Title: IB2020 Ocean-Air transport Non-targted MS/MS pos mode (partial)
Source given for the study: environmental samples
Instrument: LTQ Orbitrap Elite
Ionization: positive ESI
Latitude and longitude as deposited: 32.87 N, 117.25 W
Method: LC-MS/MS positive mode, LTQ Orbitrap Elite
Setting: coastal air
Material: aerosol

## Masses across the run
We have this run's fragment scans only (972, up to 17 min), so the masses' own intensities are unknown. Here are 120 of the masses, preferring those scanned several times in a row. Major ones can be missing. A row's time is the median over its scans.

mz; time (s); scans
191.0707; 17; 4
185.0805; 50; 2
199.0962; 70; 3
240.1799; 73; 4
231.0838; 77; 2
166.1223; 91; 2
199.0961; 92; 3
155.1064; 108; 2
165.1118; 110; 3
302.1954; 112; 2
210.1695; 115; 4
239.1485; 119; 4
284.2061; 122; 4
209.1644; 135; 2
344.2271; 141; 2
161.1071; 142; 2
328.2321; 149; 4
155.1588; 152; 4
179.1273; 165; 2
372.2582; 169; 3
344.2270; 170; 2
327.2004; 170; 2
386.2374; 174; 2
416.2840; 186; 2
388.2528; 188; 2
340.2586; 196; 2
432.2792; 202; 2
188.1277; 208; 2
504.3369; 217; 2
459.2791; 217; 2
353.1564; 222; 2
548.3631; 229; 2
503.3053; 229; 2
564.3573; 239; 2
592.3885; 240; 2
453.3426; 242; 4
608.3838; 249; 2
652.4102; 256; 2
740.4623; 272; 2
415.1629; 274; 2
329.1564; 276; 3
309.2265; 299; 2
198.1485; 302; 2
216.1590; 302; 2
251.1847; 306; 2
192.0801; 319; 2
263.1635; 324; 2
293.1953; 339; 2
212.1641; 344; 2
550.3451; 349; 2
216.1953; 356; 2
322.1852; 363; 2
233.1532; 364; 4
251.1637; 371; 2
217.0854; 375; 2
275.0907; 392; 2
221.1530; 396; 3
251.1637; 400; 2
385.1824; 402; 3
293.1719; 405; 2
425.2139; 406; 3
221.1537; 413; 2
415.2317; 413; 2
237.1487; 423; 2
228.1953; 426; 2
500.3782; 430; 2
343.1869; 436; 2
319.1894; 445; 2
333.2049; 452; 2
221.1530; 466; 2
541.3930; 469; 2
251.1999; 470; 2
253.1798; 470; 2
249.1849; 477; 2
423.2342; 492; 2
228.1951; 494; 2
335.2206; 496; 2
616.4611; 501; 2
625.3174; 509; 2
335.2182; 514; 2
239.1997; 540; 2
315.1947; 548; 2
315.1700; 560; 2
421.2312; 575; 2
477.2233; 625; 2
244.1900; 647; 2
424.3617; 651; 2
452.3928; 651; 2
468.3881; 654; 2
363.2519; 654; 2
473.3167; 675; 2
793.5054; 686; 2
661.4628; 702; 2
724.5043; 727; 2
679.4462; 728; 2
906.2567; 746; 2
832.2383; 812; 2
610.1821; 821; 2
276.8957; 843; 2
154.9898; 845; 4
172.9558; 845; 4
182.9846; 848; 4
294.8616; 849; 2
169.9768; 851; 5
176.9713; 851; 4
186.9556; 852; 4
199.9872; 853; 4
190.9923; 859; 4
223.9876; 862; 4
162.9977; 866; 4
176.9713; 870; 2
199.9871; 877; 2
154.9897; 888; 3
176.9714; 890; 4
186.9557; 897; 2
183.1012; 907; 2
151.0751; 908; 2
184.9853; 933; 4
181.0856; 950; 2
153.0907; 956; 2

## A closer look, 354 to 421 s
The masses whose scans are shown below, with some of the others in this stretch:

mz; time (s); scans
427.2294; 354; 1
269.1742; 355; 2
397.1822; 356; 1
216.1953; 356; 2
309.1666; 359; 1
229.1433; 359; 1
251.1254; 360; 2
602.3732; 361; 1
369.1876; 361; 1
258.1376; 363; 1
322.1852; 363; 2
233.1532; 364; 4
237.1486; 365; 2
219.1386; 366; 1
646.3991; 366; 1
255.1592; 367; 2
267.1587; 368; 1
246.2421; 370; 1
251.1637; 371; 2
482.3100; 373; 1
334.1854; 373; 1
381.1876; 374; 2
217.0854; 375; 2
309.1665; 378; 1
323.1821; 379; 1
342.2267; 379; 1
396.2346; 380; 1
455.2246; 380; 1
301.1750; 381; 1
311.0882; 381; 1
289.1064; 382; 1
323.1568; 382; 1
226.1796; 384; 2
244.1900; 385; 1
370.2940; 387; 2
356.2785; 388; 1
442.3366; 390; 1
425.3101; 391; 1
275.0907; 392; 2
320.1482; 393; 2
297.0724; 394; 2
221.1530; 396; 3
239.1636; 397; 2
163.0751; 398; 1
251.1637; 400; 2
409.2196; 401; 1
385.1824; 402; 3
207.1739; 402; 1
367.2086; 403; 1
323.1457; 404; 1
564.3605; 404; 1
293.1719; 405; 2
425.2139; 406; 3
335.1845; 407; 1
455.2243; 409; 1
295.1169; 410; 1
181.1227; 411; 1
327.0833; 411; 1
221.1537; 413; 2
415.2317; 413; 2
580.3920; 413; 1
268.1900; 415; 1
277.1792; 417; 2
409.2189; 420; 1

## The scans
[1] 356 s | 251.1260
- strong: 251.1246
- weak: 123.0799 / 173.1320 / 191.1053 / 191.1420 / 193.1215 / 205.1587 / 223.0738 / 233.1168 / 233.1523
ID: Likely formula C12H20O4 ([M+Na]+, ion C12H20NaO4+).

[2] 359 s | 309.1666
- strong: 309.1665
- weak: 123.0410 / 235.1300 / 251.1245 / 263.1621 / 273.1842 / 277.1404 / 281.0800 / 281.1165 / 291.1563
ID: Losses from the precursor: H2O to 291.1563, CH4O to 277.1404, CH2O2 to 263.1621. Tentative formulas, best first: C15H26NaO5+ 0.17. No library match.

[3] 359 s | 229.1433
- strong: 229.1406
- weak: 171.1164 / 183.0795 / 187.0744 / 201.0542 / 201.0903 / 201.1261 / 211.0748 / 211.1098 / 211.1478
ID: Comes out with scan 1, and together they fit one molecule, C12H20O4, as [M+Na]+ there and [M+H]+ here. Without that clue: Formula: undetermined. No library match.

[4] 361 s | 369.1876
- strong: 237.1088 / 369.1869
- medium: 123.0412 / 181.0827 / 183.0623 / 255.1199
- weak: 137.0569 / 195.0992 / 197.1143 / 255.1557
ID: Likely formula C17H30O7 ([M+Na]+, ion C17H30NaO7+).
Peak assignments: 369.1869 = precursor; 255.1557 = C12H24NaO4+; 255.1199 = C11H20NaO5+; 237.1088 = C11H18NaO4+; 197.1143 = C9H18NaO3+; 195.0992 = C9H16NaO3+; 183.0623 = C7H12NaO4+; 181.0827 = C8H14NaO3+; 137.0569 = C6H10NaO2+; 123.0412 = C5H8NaO2+

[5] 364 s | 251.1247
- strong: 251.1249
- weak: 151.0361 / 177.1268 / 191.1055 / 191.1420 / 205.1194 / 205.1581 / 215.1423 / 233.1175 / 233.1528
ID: Likely formula C12H20O4 ([M+Na]+, ion C12H20NaO4+).

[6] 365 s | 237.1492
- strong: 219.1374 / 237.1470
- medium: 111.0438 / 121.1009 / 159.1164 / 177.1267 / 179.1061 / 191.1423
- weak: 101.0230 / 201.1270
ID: Likely formula C14H20O3 ([M+H]+, ion C14H21O3+).
Peak assignments: 237.1470 = precursor; 219.1374 = C14H19O2+ loss of H2O; 201.1270 = C14H17O+ loss of 2 H2O; 191.1423 = C13H19O+ loss of CH2O2; 179.1061 = C11H15O2+ loss of C3H6O; 177.1267 = C12H17O+ loss of C2H4O2; 159.1164 = C12H15+ loss of C2H6O3; 121.1009 = C9H13+; 111.0438 = C6H7O2+; 101.0230 = C4H5O3+

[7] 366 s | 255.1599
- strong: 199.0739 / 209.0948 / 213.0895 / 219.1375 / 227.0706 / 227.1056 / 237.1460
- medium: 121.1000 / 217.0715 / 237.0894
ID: Losses from the precursor: 2 H2O to 219.1375. Formula: undetermined. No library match.

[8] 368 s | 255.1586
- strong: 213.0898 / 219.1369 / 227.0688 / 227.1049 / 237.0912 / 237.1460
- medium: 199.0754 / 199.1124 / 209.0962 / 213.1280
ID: Ion formula C14H23O4+; adduct and structure open. This scan alone may not settle the call.

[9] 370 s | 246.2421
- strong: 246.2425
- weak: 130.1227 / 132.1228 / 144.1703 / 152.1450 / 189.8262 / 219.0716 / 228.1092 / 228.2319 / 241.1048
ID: Likely formula C14H31NO2 ([M+H]+, ion C14H32NO2+).

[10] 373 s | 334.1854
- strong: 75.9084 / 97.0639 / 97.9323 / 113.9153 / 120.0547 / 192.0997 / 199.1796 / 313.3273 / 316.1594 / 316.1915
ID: Ion formula probably C15H28NO7+. This ion alone may not settle the call.

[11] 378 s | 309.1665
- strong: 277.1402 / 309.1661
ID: Likely formula C15H26O5 ([M+Na]+, ion C15H26NaO5+).
Peak assignments: 309.1661 = precursor; 277.1402 = C14H22NaO4+ loss of CH4O

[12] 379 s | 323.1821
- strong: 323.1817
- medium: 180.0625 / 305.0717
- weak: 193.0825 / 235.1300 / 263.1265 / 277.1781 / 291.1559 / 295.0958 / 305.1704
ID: Ion formula C16H28NaO5+; adduct and structure open. This scan alone may not settle the call.

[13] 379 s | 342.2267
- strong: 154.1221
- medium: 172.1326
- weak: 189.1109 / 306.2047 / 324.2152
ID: Likely formula C18H31NO5 ([M+H]+, ion C18H32NO5+).
Peak assignments: 324.2152 = C18H30NO4+ loss of H2O; 306.2047 = C18H28NO3+ loss of 2 H2O; 189.1109 = C9H17O4+; 172.1326 = C9H18NO2+; 154.1221 = C9H16NO+
Candidates for C18H31NO5 [M+H]+, with the chance of each: O=C(O)CCCCCCCC(=O)NCC1(CC(=O)O)CCCCC1 (in silico) (12%); other (88%)

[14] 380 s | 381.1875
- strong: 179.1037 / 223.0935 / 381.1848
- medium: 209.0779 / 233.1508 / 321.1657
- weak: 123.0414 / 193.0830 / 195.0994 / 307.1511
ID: Likely formula C18H30O7 ([M+Na]+, ion C18H30NaO7+).
Peak assignments: 381.1848 = precursor; 321.1657 = C16H26NaO5+ loss of C2H4O2; 307.1511 = C15H24NaO5+ loss of C3H6O2; 233.1508 = C13H22NaO2+; 223.0935 = C10H16NaO4+; 209.0779 = C9H14NaO4+; 195.0994 = C9H16NaO3+; 193.0830 = C9H14NaO3+; 179.1037 = C9H16NaO2+; 123.0414 = C5H8NaO2+

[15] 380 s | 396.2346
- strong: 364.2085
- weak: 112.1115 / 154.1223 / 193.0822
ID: Ion formula probably C19H35NNaO6+.
Peak assignments: 364.2085 = C18H31NNaO5+ loss of CH4O; 193.0822 = C9H14NaO3+; 154.1223 = C9H16NO+; 112.1115 = C7H14N+

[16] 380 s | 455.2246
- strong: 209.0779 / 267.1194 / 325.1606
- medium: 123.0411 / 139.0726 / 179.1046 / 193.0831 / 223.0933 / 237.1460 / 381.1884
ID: Formula: undetermined. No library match.

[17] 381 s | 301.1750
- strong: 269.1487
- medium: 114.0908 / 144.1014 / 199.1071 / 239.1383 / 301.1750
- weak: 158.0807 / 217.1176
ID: Ion formula C14H25N2O5+; adduct and structure open.
Peak assignments: 301.1750 = precursor; 269.1487 = C13H21N2O4+ loss of CH4O; 239.1383 = C12H19N2O3+ loss of C2H6O2; 217.1176 = C9H17N2O4+ loss of C5H8O; 199.1071 = C9H15N2O3+; 158.0807 = C7H12NO3+; 144.1014 = C7H14NO2+; 114.0908 = C6H12NO+

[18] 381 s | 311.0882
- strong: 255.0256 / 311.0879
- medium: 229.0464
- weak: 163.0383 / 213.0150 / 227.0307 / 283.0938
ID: Ion formula probably C16H16NaO5+.
Peak assignments: 311.0879 = precursor; 283.0938 = C15H16NaO4+ loss of CO; 255.0256 = C12H8NaO5+ loss of C4H8; 229.0464 = C11H10NaO4+ loss of C5H6O; 227.0307 = C11H8NaO4+ loss of C5H8O; 213.0150 = C10H6NaO4+ loss of C6H10O; 163.0383 = C9H7O3+

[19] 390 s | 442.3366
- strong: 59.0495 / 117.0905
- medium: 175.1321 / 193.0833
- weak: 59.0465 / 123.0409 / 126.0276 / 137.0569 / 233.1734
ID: [M+NH4]+ of C21H44O8, probably PPG (7), CC(O)COC(C)COC(C)COC(C)COC(C)COC(C)COC(C)CO. Likely class: Organooxygen compounds. This scan alone may not settle the call.
Peak assignments: 233.1734 = C12H25O4+; 175.1321 = C9H19O3+; 117.0905 = C6H13O2+; 59.0495 = C3H7O+
Candidates for C21H44O8 [M+NH4]+, with the chance of each: PPG (7), CC(O)COC(C)COC(C)COC(C)COC(C)COC(C)COC(C)CO (81%); other (19%)

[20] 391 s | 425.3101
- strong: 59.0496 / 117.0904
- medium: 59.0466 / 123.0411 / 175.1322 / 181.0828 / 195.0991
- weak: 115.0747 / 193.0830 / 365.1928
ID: Elutes with scan 19, and the two masses fit one molecule, C21H44O8, as [M+NH4]+ there and [M+H]+ here. [M+H]+ of C21H44O8: PPG (7), CC(O)COC(C)COC(C)COC(C)COC(C)COC(C)COC(C)CO. Likely class: Organooxygen compounds. This scan alone may not settle the call.
Peak assignments: 175.1322 = C9H19O3+; 117.0904 = C6H13O2+; 115.0747 = C6H11O2+; 59.0496 = C3H7O+
Candidates for C21H44O8 [M+H]+, with the chance of each: PPG (7), CC(O)COC(C)COC(C)COC(C)COC(C)COC(C)COC(C)CO (92%); other (8%)

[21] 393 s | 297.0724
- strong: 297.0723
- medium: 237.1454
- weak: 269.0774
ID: Ion formula C15H14NaO5+; adduct and structure open. This ion alone may not settle the call.

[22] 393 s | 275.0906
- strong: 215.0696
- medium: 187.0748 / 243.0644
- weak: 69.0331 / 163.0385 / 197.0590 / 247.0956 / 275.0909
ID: Ion formula C15H15O5+; adduct and structure open.
Peak assignments: 275.0909 = precursor; 247.0956 = C14H15O4+ loss of CO; 243.0644 = C14H11O4+ loss of CH4O; 215.0696 = C13H11O3+ loss of C2H4O2; 197.0590 = C13H9O2+ loss of C2H6O3; 187.0748 = C12H11O2+ loss of C3H4O3; 163.0385 = C9H7O3+; 69.0331 = C4H5O+

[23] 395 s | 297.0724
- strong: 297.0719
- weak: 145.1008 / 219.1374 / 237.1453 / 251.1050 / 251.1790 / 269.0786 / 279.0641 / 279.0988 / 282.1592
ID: Ion formula C15H14NaO5+; adduct and structure open. This ion alone may not settle the call.

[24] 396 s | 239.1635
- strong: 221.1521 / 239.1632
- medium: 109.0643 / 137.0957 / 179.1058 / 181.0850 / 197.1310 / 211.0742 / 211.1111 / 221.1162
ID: Likely formula C14H22O3 ([M+H]+, ion C14H23O3+).
Peak assignments: 239.1632 = precursor; 221.1521 = C14H21O2+ loss of H2O; 181.0850 = C10H13O3+ loss of C4H10; 179.1058 = C11H15O2+ loss of C3H8O; 137.0957 = C9H13O+; 109.0643 = C7H9O+

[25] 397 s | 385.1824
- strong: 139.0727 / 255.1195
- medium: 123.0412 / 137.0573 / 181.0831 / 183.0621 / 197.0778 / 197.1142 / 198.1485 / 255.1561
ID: Ion formula probably C17H30NaO8+.
Peak assignments: 255.1561 = C12H24NaO4+; 255.1195 = C11H20NaO5+; 197.1142 = C9H18NaO3+; 197.0778 = C8H14NaO4+; 183.0621 = C7H12NaO4+; 181.0831 = C8H14NaO3+; 139.0727 = C6H12NaO2+; 137.0573 = C6H10NaO2+; 123.0412 = C5H8NaO2+

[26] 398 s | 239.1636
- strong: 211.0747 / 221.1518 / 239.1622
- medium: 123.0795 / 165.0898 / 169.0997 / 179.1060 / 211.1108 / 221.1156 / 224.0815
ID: Likely formula C14H22O3 ([M+H]+, ion C14H23O3+).

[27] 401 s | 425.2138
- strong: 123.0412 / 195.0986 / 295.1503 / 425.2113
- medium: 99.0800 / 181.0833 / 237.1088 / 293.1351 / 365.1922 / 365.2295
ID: Likely formula C20H34O8 ([M+Na]+, ion C20H34NaO8+).
Peak assignments: 425.2113 = precursor; 365.1922 = C18H30NaO6+ loss of C2H4O2; 295.1503 = C14H24NaO5+; 293.1351 = C14H22NaO5+; 237.1088 = C11H18NaO4+; 195.0986 = C9H16NaO3+; 181.0833 = C8H14NaO3+; 123.0412 = C5H8NaO2+; 99.0800 = C6H11O+

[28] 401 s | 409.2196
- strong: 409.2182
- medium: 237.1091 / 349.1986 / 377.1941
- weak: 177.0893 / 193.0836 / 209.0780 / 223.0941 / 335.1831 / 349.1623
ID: Ion formula probably C20H34NaO7+. This spectrum alone may not be enough to confirm it.
Peak assignments: 409.2182 = precursor; 349.1623 = C17H26NaO6+ loss of C3H8O; 237.1091 = C11H18NaO4+; 223.0941 = C10H16NaO4+; 209.0780 = C9H14NaO4+; 193.0836 = C9H14NaO3+

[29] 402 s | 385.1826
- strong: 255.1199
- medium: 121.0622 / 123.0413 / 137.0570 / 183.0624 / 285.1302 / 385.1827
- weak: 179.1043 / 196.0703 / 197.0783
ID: Likely formula C17H30O8 ([M+Na]+, ion C17H30NaO8+).
Peak assignments: 385.1827 = precursor; 285.1302 = C12H22NaO6+; 255.1199 = C11H20NaO5+; 197.0783 = C8H14NaO4+; 183.0624 = C7H12NaO4+; 179.1043 = C9H16NaO2+; 137.0570 = C6H10NaO2+; 123.0413 = C5H8NaO2+; 121.0622 = C6H10NaO+

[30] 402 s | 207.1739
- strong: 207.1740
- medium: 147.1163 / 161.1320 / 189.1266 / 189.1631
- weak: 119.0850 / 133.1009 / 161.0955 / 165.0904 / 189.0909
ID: Ion formula C14H23O+; adduct and structure open.
Peak assignments: 207.1740 = precursor; 189.1631 = C14H21+ loss of H2O; 161.1320 = C12H17+ loss of C2H6O; 147.1163 = C11H15+ loss of C3H8O; 133.1009 = C10H13+ loss of C4H10O; 119.0850 = C9H11+ loss of C5H12O

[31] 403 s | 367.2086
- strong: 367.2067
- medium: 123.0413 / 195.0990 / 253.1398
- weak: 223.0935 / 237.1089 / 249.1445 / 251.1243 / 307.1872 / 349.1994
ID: Ion formula probably C18H32NaO6+.
Peak assignments: 367.2067 = precursor; 307.1872 = C16H28NaO4+ loss of C2H4O2; 253.1398 = C12H22NaO4+; 251.1243 = C12H20NaO4+; 249.1445 = C13H22NaO3+; 237.1089 = C11H18NaO4+; 223.0935 = C10H16NaO4+; 195.0990 = C9H16NaO3+; 123.0413 = C5H8NaO2+

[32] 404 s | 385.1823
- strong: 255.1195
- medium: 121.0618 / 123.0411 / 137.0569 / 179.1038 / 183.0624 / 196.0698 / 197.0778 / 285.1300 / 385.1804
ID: Likely formula C17H30O8 ([M+Na]+, ion C17H30NaO8+).
Peak assignments: 385.1804 = precursor; 285.1300 = C12H22NaO6+; 255.1195 = C11H20NaO5+; 197.0778 = C8H14NaO4+; 183.0624 = C7H12NaO4+; 179.1038 = C9H16NaO2+; 137.0569 = C6H10NaO2+; 123.0411 = C5H8NaO2+; 121.0618 = C6H10NaO+

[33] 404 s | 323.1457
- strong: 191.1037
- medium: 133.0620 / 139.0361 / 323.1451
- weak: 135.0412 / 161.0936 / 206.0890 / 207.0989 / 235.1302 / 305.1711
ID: Likely formula C15H24O6 ([M+Na]+, ion C15H24NaO6+).
Peak assignments: 323.1451 = precursor; 235.1302 = C12H20NaO3+ loss of C3H4O3; 207.0989 = C10H16NaO3+; 191.1037 = C10H16NaO2+; 161.0936 = C9H14NaO+; 139.0361 = C5H8NaO3+; 135.0412 = C6H8NaO2+; 133.0620 = C7H10NaO+

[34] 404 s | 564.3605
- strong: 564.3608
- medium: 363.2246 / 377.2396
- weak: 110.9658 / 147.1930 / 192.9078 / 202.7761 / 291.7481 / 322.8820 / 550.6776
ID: Likely formula C28H51N3O7 ([M+Na]+, ion C28H51N3NaO7+). This scan alone may not settle the call.
Peak assignments: 564.3608 = precursor; 377.2396 = C19H34N2NaO4+; 363.2246 = C18H32N2NaO4+

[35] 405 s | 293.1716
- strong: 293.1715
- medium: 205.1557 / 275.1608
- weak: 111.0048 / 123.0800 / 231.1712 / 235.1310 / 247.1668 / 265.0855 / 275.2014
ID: Likely formula C15H26O4 ([M+Na]+, ion C15H26NaO4+).
Peak assignments: 293.1715 = precursor; 275.1608 = C15H24NaO3+ loss of H2O; 247.1668 = C14H24NaO2+ loss of CH2O2; 231.1712 = C14H24NaO+ loss of CH2O3; 205.1557 = C12H22NaO+ loss of C3H4O3; 123.0800 = C8H11O+; 111.0048 = C3H4NaO3+

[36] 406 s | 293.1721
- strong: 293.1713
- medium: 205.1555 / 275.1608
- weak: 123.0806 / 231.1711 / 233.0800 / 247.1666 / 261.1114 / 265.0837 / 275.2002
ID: Likely formula C15H26O4 ([M+Na]+, ion C15H26NaO4+).
Peak assignments: 293.1713 = precursor; 275.1608 = C15H24NaO3+ loss of H2O; 247.1666 = C14H24NaO2+ loss of CH2O2; 231.1711 = C14H24NaO+ loss of CH2O3; 205.1555 = C12H22NaO+ loss of C3H4O3; 123.0806 = C8H11O+

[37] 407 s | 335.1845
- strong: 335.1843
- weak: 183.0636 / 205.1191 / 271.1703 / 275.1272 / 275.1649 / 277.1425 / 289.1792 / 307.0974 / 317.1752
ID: Likely formula C19H26O5 ([M+H]+, ion C19H27O5+).

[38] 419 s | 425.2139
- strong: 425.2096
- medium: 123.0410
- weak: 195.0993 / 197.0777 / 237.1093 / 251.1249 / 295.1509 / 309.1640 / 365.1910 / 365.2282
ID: Tentative formulas, best first: C20H34NaO8+ 0.21. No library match.

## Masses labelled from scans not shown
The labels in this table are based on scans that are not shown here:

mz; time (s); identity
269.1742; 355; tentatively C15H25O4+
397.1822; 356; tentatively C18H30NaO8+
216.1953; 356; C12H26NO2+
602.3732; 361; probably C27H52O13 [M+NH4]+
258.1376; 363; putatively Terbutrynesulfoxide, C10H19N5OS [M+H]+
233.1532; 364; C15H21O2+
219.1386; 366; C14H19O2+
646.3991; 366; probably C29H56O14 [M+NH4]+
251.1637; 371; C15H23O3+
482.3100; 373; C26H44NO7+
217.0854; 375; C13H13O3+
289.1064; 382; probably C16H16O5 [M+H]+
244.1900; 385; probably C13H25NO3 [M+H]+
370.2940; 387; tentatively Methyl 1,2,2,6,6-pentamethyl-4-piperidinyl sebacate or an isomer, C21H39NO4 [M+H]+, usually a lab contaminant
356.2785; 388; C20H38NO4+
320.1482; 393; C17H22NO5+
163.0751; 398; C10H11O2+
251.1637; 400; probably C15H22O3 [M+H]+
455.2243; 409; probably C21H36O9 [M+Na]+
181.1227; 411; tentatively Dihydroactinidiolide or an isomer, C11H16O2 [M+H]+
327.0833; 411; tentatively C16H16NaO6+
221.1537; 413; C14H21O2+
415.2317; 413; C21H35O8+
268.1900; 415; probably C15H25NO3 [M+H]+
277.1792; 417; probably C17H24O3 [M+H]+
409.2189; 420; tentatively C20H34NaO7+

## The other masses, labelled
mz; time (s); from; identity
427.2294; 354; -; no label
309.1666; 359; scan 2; no label
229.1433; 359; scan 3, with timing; probably [M+H]+ of the molecule that gives 251.1254 (C12H20O4)
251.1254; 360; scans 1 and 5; probably C12H20O4 [M+Na]+
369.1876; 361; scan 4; probably C17H30O7 [M+Na]+
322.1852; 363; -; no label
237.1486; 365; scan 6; probably C14H20O3 [M+H]+
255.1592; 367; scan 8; probably C14H23O4+
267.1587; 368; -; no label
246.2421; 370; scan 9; probably C14H31NO2 [M+H]+
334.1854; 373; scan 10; tentatively C15H28NO7+
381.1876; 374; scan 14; probably C18H30O7 [M+Na]+
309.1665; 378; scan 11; probably C15H26O5 [M+Na]+
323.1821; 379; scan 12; probably C16H28NaO5+
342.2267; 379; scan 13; probably C18H31NO5 [M+H]+
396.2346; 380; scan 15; tentatively C19H35NNaO6+
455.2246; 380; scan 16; no label
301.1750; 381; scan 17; C14H25N2O5+
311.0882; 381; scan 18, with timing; probably [M+Na]+ of the molecule that gives 289.1064 (C16H16O5)
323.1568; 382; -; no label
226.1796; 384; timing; probably [M+H-H2O]+ of the molecule that gives 244.1900 (C13H25NO3)
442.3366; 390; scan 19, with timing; probably [M+NH4]+ of the molecule that gives 425.3101 (likely PPG (7)), usually a lab contaminant
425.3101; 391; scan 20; likely PPG (7), C21H44O8 [M+H]+, usually a lab contaminant
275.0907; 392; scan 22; C15H15O5+
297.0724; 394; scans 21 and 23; probably C15H14NaO5+
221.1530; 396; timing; probably [M+H-H2O]+ of the molecule that gives 239.1636 (C14H22O3)
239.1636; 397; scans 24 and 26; probably C14H22O3 [M+H]+
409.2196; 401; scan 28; tentatively C20H34NaO7+
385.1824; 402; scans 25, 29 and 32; probably C17H30O8 [M+Na]+
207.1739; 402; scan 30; C14H23O+
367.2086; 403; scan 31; tentatively C18H32NaO6+
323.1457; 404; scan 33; probably C15H24O6 [M+Na]+
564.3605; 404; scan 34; probably C28H51N3O7 [M+Na]+
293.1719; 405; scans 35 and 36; probably C15H26O4 [M+Na]+
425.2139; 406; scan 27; probably C20H34O8 [M+Na]+
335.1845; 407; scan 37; probably C19H26O5 [M+H]+
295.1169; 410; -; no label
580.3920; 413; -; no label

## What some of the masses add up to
- At 360 s, 2 masses probably come from one molecule, C12H20O4: 251.1254 [M+Na]+ and 229.1433 [M+H]+.
- At 382 s, 2 masses probably come from one molecule, C16H16O5: 289.1064 [M+H]+ and 311.0882 [M+Na]+.
- At 385 s, 2 masses probably come from one molecule, C13H25NO3: 244.1900 [M+H]+ and 226.1796 [M+H-H2O]+.
- At 391 s, 2 masses probably come from one molecule, likely PPG (7) (C21H44O8), usually a lab contaminant: 425.3101 [M+H]+ and 442.3366 [M+NH4]+.
- At 397 s, 2 masses probably come from one molecule, C14H22O3: 239.1636 [M+H]+ and 221.1530 [M+H-H2O]+.